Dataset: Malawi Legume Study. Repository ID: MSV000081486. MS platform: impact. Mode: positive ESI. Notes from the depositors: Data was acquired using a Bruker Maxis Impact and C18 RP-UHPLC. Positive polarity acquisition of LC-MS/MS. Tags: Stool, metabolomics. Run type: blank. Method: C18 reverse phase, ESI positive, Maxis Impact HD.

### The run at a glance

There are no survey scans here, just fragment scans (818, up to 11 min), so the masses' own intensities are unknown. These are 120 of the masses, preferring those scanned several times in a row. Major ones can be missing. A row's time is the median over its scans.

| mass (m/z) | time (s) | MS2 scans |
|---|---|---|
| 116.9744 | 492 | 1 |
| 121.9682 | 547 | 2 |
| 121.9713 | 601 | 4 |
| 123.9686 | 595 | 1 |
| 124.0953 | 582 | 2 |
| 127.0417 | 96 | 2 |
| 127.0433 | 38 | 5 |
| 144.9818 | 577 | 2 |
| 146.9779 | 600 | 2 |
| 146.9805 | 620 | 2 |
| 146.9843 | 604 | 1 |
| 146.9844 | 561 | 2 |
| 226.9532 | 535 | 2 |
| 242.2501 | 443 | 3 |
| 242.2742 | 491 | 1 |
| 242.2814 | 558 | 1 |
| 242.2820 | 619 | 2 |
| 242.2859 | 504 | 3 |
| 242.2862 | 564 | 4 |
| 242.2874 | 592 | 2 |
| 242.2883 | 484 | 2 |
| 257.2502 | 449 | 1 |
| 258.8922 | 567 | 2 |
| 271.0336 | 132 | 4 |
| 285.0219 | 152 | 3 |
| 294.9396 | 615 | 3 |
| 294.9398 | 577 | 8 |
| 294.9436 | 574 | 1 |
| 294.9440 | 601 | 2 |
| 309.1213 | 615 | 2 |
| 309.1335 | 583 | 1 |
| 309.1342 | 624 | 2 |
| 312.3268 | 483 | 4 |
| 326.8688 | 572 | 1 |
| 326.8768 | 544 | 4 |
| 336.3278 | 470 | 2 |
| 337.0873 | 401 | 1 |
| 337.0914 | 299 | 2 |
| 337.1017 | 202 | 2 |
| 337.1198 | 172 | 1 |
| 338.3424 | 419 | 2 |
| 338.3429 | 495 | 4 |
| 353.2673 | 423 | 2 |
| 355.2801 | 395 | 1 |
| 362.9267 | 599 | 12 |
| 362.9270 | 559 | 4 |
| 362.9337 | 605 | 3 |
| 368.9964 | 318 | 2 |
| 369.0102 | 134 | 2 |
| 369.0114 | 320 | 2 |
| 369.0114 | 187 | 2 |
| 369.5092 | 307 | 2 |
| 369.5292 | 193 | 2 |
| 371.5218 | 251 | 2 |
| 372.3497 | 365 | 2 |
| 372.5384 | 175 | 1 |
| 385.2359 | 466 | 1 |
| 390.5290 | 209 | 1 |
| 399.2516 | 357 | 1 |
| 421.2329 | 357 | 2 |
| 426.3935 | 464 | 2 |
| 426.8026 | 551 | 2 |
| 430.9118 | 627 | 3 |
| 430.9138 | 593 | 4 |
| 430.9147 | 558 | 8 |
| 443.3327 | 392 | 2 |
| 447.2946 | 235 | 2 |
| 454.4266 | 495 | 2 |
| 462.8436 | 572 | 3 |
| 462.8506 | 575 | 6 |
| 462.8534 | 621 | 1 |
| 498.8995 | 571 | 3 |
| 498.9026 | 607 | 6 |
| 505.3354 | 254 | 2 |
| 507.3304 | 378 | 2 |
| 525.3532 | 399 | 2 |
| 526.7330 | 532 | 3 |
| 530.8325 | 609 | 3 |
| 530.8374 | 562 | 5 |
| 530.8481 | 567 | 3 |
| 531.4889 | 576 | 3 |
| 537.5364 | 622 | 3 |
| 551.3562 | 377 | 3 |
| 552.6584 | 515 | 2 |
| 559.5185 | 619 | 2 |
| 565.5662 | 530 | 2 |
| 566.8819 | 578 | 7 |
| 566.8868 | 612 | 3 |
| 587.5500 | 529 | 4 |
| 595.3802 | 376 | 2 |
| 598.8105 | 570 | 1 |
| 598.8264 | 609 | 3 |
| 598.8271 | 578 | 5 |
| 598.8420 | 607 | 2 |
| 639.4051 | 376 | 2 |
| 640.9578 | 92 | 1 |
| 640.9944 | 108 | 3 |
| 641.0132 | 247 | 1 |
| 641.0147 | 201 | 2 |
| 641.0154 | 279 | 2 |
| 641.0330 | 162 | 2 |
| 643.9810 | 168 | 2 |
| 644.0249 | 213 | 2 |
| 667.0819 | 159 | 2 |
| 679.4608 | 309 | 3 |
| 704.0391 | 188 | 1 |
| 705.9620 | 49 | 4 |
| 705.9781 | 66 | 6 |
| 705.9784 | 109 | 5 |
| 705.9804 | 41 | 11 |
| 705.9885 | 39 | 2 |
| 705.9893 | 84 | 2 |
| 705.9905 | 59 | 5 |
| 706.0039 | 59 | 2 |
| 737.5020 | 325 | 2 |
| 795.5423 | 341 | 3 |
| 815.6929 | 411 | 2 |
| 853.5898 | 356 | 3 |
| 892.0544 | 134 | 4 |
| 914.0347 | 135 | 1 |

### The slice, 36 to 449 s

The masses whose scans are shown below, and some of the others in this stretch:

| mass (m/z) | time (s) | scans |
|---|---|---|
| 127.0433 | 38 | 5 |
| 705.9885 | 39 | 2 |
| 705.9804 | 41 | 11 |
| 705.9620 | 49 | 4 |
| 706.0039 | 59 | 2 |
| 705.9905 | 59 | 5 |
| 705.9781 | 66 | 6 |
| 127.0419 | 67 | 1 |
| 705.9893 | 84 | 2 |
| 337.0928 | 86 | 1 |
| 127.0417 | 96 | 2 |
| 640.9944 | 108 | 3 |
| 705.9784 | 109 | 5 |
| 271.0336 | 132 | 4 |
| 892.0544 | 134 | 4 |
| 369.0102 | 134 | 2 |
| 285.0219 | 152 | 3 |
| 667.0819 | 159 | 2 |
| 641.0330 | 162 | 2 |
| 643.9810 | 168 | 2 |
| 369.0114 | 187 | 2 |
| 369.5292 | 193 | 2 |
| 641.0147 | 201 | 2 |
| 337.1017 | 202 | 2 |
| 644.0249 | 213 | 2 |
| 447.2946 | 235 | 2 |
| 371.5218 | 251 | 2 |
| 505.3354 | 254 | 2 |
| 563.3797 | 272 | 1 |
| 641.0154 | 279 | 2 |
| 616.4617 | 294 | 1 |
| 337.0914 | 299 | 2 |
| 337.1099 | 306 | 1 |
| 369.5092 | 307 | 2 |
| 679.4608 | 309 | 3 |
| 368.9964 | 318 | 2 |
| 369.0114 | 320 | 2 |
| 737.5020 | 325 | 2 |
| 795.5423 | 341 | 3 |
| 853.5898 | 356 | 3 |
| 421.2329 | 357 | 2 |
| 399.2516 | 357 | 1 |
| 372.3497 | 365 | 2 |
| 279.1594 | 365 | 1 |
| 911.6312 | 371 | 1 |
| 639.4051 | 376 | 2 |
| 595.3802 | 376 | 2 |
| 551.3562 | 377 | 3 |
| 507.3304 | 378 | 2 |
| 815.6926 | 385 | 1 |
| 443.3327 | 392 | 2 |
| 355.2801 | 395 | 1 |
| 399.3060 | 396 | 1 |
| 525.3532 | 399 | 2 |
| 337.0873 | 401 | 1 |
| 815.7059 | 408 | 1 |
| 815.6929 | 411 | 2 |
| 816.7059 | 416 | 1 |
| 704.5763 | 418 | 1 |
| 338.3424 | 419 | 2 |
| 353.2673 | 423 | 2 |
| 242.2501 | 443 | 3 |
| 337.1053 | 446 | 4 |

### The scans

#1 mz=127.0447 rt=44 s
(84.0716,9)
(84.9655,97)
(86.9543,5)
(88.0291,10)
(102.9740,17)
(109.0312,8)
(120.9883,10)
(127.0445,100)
Likely inorganic or metal-containing ion. A better scan would help confirm this.

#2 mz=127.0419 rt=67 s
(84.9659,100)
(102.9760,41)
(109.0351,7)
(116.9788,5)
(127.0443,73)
Likely inorganic or metal-containing ion.

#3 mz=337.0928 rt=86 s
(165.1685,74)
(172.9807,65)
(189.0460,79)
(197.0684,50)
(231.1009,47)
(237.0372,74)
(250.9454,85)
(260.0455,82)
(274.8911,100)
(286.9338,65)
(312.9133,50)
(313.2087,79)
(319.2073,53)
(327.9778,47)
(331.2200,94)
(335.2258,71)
Tentative composition C16H18ClN2O4+. A better scan would help confirm this.

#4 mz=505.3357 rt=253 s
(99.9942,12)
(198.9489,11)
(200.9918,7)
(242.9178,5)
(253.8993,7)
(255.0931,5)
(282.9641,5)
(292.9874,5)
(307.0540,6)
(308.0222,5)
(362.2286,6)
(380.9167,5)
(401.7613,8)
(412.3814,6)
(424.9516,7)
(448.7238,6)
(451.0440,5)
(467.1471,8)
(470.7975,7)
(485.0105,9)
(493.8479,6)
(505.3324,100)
Ion formula C24H50NaO9+; adduct and structure open. This ion alone may not settle the call.

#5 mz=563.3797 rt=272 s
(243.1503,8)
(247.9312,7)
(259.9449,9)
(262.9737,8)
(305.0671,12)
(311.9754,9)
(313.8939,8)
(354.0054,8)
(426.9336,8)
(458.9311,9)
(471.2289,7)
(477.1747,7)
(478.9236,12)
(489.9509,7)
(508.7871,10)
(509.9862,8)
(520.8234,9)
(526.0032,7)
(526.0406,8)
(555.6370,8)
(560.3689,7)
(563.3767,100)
Tentative composition C27H56NaO10+. This ion alone may not settle the call.

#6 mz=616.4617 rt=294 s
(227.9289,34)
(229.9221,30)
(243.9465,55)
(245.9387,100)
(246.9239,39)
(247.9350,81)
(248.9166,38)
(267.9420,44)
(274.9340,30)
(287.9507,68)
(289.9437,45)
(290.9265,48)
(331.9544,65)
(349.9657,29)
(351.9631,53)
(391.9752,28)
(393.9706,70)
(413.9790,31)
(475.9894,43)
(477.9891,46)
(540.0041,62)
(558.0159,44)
Tentative composition C30H66NO11+. A better scan would help confirm this. Some main peaks are unassigned, so the spectrum may be mixed.

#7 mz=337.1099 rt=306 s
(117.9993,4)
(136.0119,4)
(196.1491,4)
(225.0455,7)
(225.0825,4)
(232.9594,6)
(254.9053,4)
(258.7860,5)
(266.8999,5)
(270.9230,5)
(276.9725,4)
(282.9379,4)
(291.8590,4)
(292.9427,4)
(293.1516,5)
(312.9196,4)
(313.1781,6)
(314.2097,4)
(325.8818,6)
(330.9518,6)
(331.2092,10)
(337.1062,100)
Tentative composition C20H17O5+. A better scan would help confirm this.

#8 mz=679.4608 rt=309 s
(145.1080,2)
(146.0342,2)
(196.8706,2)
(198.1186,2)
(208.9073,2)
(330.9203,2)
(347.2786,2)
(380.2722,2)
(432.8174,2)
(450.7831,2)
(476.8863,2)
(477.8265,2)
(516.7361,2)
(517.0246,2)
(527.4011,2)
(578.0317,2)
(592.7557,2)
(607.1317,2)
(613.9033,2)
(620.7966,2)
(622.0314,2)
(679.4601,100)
Tentative composition C33H68NaO12+. This ion alone may not settle the call.

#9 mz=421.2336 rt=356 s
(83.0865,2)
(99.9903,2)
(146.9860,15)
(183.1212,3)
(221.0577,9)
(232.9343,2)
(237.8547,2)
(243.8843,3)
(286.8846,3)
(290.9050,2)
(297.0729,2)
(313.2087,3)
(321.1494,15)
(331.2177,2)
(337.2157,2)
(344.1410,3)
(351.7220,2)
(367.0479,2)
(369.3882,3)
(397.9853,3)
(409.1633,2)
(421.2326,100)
Ion formula C18H39NaO7P+; adduct and structure open.

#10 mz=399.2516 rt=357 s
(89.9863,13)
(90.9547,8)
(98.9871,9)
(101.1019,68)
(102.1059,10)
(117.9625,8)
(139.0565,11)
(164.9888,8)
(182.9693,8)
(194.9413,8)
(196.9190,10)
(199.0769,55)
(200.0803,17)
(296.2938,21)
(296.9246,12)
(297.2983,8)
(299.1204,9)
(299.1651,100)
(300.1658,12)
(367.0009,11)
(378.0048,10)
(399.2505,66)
Tentative composition C18H40O7P+. Some main peaks are unassigned, so the spectrum may be mixed.

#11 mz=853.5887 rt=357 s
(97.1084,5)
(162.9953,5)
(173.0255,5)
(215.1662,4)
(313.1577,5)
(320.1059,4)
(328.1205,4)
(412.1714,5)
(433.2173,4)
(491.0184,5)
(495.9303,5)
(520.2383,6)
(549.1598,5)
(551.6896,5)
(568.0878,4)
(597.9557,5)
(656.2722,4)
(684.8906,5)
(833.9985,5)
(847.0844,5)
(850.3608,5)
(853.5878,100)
Ion formula C42H86NaO15+; adduct and structure open. This ion alone may not settle the call.

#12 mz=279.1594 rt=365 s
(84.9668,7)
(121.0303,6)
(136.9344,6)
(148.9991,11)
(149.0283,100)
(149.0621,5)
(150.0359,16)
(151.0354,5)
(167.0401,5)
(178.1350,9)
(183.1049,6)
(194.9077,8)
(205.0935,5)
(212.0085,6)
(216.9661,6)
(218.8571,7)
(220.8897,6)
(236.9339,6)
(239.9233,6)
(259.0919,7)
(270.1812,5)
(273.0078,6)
C16H23O4+; most likely C16H22O4 as [M+H]+. No structure assigned. Some main peaks are unassigned, so the spectrum may be mixed.

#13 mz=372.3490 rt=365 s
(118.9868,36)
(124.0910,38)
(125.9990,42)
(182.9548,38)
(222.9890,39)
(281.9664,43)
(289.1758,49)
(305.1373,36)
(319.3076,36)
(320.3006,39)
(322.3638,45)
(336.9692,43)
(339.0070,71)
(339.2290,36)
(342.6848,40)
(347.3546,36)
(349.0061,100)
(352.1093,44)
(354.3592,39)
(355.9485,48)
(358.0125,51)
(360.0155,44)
Tentative composition C22H46NO3+. A better scan would help confirm this. Some main peaks are unassigned, so the spectrum may be mixed.

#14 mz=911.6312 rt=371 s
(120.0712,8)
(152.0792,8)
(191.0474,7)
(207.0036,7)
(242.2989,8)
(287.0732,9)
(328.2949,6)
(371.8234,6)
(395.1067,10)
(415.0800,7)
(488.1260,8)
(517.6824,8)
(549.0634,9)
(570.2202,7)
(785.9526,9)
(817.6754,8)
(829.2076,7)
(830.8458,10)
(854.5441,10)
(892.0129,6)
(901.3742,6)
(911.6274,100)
Ion formula C45H92NaO16+; adduct and structure open. This ion alone may not settle the call.

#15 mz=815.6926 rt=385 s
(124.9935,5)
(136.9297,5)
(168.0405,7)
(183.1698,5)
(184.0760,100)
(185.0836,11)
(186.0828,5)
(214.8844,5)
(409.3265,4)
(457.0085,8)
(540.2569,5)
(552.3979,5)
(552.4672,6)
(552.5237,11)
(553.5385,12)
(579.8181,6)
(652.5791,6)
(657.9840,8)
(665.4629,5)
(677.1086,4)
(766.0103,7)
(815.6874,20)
Tentatively the lipid SM 42:2;O2 (C47H93N2O6P, [M+H]+). What was isolated is the M+2 isotope of that ion.

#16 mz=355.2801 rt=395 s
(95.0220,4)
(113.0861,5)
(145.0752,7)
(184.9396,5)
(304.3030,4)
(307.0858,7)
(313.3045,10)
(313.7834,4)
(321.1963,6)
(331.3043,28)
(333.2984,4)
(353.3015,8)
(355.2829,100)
Tentative composition C19H40NaO4+. This ion alone may not settle the call.

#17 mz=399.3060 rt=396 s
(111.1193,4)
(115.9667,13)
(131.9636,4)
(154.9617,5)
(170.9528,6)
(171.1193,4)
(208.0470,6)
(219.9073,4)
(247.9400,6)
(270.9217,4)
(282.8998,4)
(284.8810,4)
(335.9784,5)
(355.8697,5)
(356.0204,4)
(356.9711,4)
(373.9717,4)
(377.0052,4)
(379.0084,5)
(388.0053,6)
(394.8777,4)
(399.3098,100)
Tentative composition C21H44NaO5+. This ion alone may not settle the call.

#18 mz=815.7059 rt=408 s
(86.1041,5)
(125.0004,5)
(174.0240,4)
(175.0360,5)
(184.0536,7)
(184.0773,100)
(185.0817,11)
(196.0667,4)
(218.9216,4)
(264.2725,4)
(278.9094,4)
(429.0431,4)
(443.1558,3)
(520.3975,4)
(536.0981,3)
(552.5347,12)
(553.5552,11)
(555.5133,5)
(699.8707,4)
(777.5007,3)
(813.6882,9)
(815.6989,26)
Tentatively the lipid SM 42:1;O2 (C47H95N2O6P, [M+H]+).
Peak formulas, by exact mass:
815.6989: C47H96N2O6P+ (precursor)
552.5347: C35H70NO3+
184.0773: C12H10NO+
125.0004: C2H6O4P+

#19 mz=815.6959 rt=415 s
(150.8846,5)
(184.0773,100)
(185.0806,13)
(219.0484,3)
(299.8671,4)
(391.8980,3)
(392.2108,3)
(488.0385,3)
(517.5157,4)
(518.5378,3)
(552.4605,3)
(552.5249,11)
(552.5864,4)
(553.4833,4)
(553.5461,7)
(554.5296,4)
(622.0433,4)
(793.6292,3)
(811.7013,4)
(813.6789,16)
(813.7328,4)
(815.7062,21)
C47H96N2O6P+; most likely C47H95N2O6P as [M+H]+. No structure assigned. Class: Sphingolipids.
Peak formulas, by exact mass:
815.7062: C47H96N2O6P+ (precursor)
184.0773: C12H10NO+

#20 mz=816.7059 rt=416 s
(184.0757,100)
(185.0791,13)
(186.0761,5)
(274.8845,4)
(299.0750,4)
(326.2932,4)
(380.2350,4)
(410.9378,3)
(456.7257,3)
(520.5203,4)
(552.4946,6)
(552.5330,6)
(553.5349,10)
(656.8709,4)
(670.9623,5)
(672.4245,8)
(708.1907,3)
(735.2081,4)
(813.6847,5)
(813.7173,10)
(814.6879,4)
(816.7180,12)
Tentatively the lipid SM 42:1;O2 (C47H95N2O6P, [M+H]+). What was isolated is the M+1 isotope of that ion.

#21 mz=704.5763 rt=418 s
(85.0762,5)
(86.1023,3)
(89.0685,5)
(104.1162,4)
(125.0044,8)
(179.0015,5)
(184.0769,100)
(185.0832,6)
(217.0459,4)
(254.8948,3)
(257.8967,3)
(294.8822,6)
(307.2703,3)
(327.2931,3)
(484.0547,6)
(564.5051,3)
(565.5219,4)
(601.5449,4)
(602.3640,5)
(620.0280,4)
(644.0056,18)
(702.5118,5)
Tentatively the lipid SM 33:2;O2 (C38H75N2O6P, [M+NH4]+). A better scan would help confirm this.
Peak formulas, by exact mass:
184.0769: C12H10NO+
85.0762: C4H9N2+

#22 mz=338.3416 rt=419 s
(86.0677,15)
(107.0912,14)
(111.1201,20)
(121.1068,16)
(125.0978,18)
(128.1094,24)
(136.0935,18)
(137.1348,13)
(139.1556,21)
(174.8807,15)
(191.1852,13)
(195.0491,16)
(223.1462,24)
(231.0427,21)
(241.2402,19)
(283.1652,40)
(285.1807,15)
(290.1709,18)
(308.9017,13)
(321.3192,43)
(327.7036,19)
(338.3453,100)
Ion formula C22H44NO+; adduct and structure open. A better scan would help confirm this.

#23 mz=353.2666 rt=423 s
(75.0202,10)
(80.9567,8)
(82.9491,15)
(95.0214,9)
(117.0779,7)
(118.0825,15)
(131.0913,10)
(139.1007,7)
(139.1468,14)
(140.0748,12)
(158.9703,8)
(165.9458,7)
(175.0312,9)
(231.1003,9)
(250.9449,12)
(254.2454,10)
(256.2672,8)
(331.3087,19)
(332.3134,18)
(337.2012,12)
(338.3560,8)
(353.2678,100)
Tentative composition C21H37O4+. A better scan would help confirm this.

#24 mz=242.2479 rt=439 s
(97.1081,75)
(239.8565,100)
Tentative composition C15H32NO+. A better scan would help confirm this.

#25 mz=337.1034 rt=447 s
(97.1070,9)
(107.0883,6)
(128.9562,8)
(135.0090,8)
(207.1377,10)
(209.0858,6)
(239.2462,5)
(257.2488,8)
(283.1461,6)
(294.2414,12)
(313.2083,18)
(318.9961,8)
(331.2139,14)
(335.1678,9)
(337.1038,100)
Tentative composition C18H18NaO5+. This ion alone may not settle the call.

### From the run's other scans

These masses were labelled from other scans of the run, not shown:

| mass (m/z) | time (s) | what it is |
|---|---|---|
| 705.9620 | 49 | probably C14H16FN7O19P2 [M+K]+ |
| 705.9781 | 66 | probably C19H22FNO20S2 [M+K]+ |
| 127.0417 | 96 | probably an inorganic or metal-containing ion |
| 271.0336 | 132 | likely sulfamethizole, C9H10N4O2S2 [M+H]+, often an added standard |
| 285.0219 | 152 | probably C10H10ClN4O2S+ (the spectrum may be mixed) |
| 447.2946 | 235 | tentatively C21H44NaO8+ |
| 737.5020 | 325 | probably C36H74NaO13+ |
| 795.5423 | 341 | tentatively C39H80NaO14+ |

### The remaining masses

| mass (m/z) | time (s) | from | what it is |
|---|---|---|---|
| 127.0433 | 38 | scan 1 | probably an inorganic or metal-containing ion |
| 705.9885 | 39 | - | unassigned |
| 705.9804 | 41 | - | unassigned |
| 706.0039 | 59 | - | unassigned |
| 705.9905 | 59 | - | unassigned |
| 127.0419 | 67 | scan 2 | probably an inorganic or metal-containing ion |
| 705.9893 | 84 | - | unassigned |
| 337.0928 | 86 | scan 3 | tentatively C16H18ClN2O4+ |
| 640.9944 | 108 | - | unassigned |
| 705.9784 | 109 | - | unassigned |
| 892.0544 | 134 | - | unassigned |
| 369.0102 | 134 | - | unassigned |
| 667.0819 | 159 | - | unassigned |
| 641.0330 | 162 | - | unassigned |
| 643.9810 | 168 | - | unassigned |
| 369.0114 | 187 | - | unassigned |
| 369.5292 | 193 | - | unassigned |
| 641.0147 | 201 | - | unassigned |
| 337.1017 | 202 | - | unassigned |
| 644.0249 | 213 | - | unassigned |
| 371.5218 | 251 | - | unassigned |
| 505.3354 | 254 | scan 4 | probably C24H50NaO9+ |
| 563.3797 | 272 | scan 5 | tentatively C27H56NaO10+ |
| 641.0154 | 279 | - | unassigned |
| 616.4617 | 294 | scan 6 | tentatively C30H66NO11+ (the spectrum may be mixed) |
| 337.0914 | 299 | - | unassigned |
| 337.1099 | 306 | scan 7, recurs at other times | tentatively C20H17O5+ (perhaps background, or a peak's tail) |
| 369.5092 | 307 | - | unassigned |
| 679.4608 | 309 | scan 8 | tentatively C33H68NaO12+ |
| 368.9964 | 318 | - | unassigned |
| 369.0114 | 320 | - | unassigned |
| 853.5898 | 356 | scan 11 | probably C42H86NaO15+ |
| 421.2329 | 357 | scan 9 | probably C18H39NaO7P+ |
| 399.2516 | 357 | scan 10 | tentatively C18H40O7P+ (the spectrum may be mixed) |
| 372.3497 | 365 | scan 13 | tentatively C22H46NO3+ (the spectrum may be mixed) |
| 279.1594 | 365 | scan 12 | probably C16H22O4 [M+H]+ (the spectrum may be mixed) |
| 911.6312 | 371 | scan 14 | probably C45H92NaO16+ |
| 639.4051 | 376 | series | probably an ethoxylated polymer, one of a series with steps of C2H4O |
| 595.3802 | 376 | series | probably an ethoxylated polymer, one of a series with steps of C2H4O |
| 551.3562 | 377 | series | probably an ethoxylated polymer, one of a series with steps of C2H4O |
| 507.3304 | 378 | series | probably an ethoxylated polymer, one of a series with steps of C2H4O |
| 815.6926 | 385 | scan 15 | perhaps an isotope peak of C47H94N2O6P+ |
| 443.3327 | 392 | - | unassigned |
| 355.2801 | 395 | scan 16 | tentatively C19H40NaO4+ |
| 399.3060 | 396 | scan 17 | tentatively C21H44NaO5+ |
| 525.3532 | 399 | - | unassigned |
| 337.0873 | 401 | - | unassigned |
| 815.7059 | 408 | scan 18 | tentatively SM 42:1;O2, C47H95N2O6P [M+H]+ |
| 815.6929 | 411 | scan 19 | probably C47H95N2O6P [M+H]+ |
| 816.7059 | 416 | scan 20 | perhaps an isotope peak of C47H96N2O6P+ |
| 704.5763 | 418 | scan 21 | tentatively SM 33:2;O2, C38H75N2O6P [M+NH4]+ |
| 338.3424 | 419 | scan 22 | probably C22H44NO+ |
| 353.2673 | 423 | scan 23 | tentatively C21H37O4+ |
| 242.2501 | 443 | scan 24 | tentatively C15H32NO+ |
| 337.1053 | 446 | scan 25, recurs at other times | tentatively C18H18NaO5+ (perhaps background, or a peak's tail) |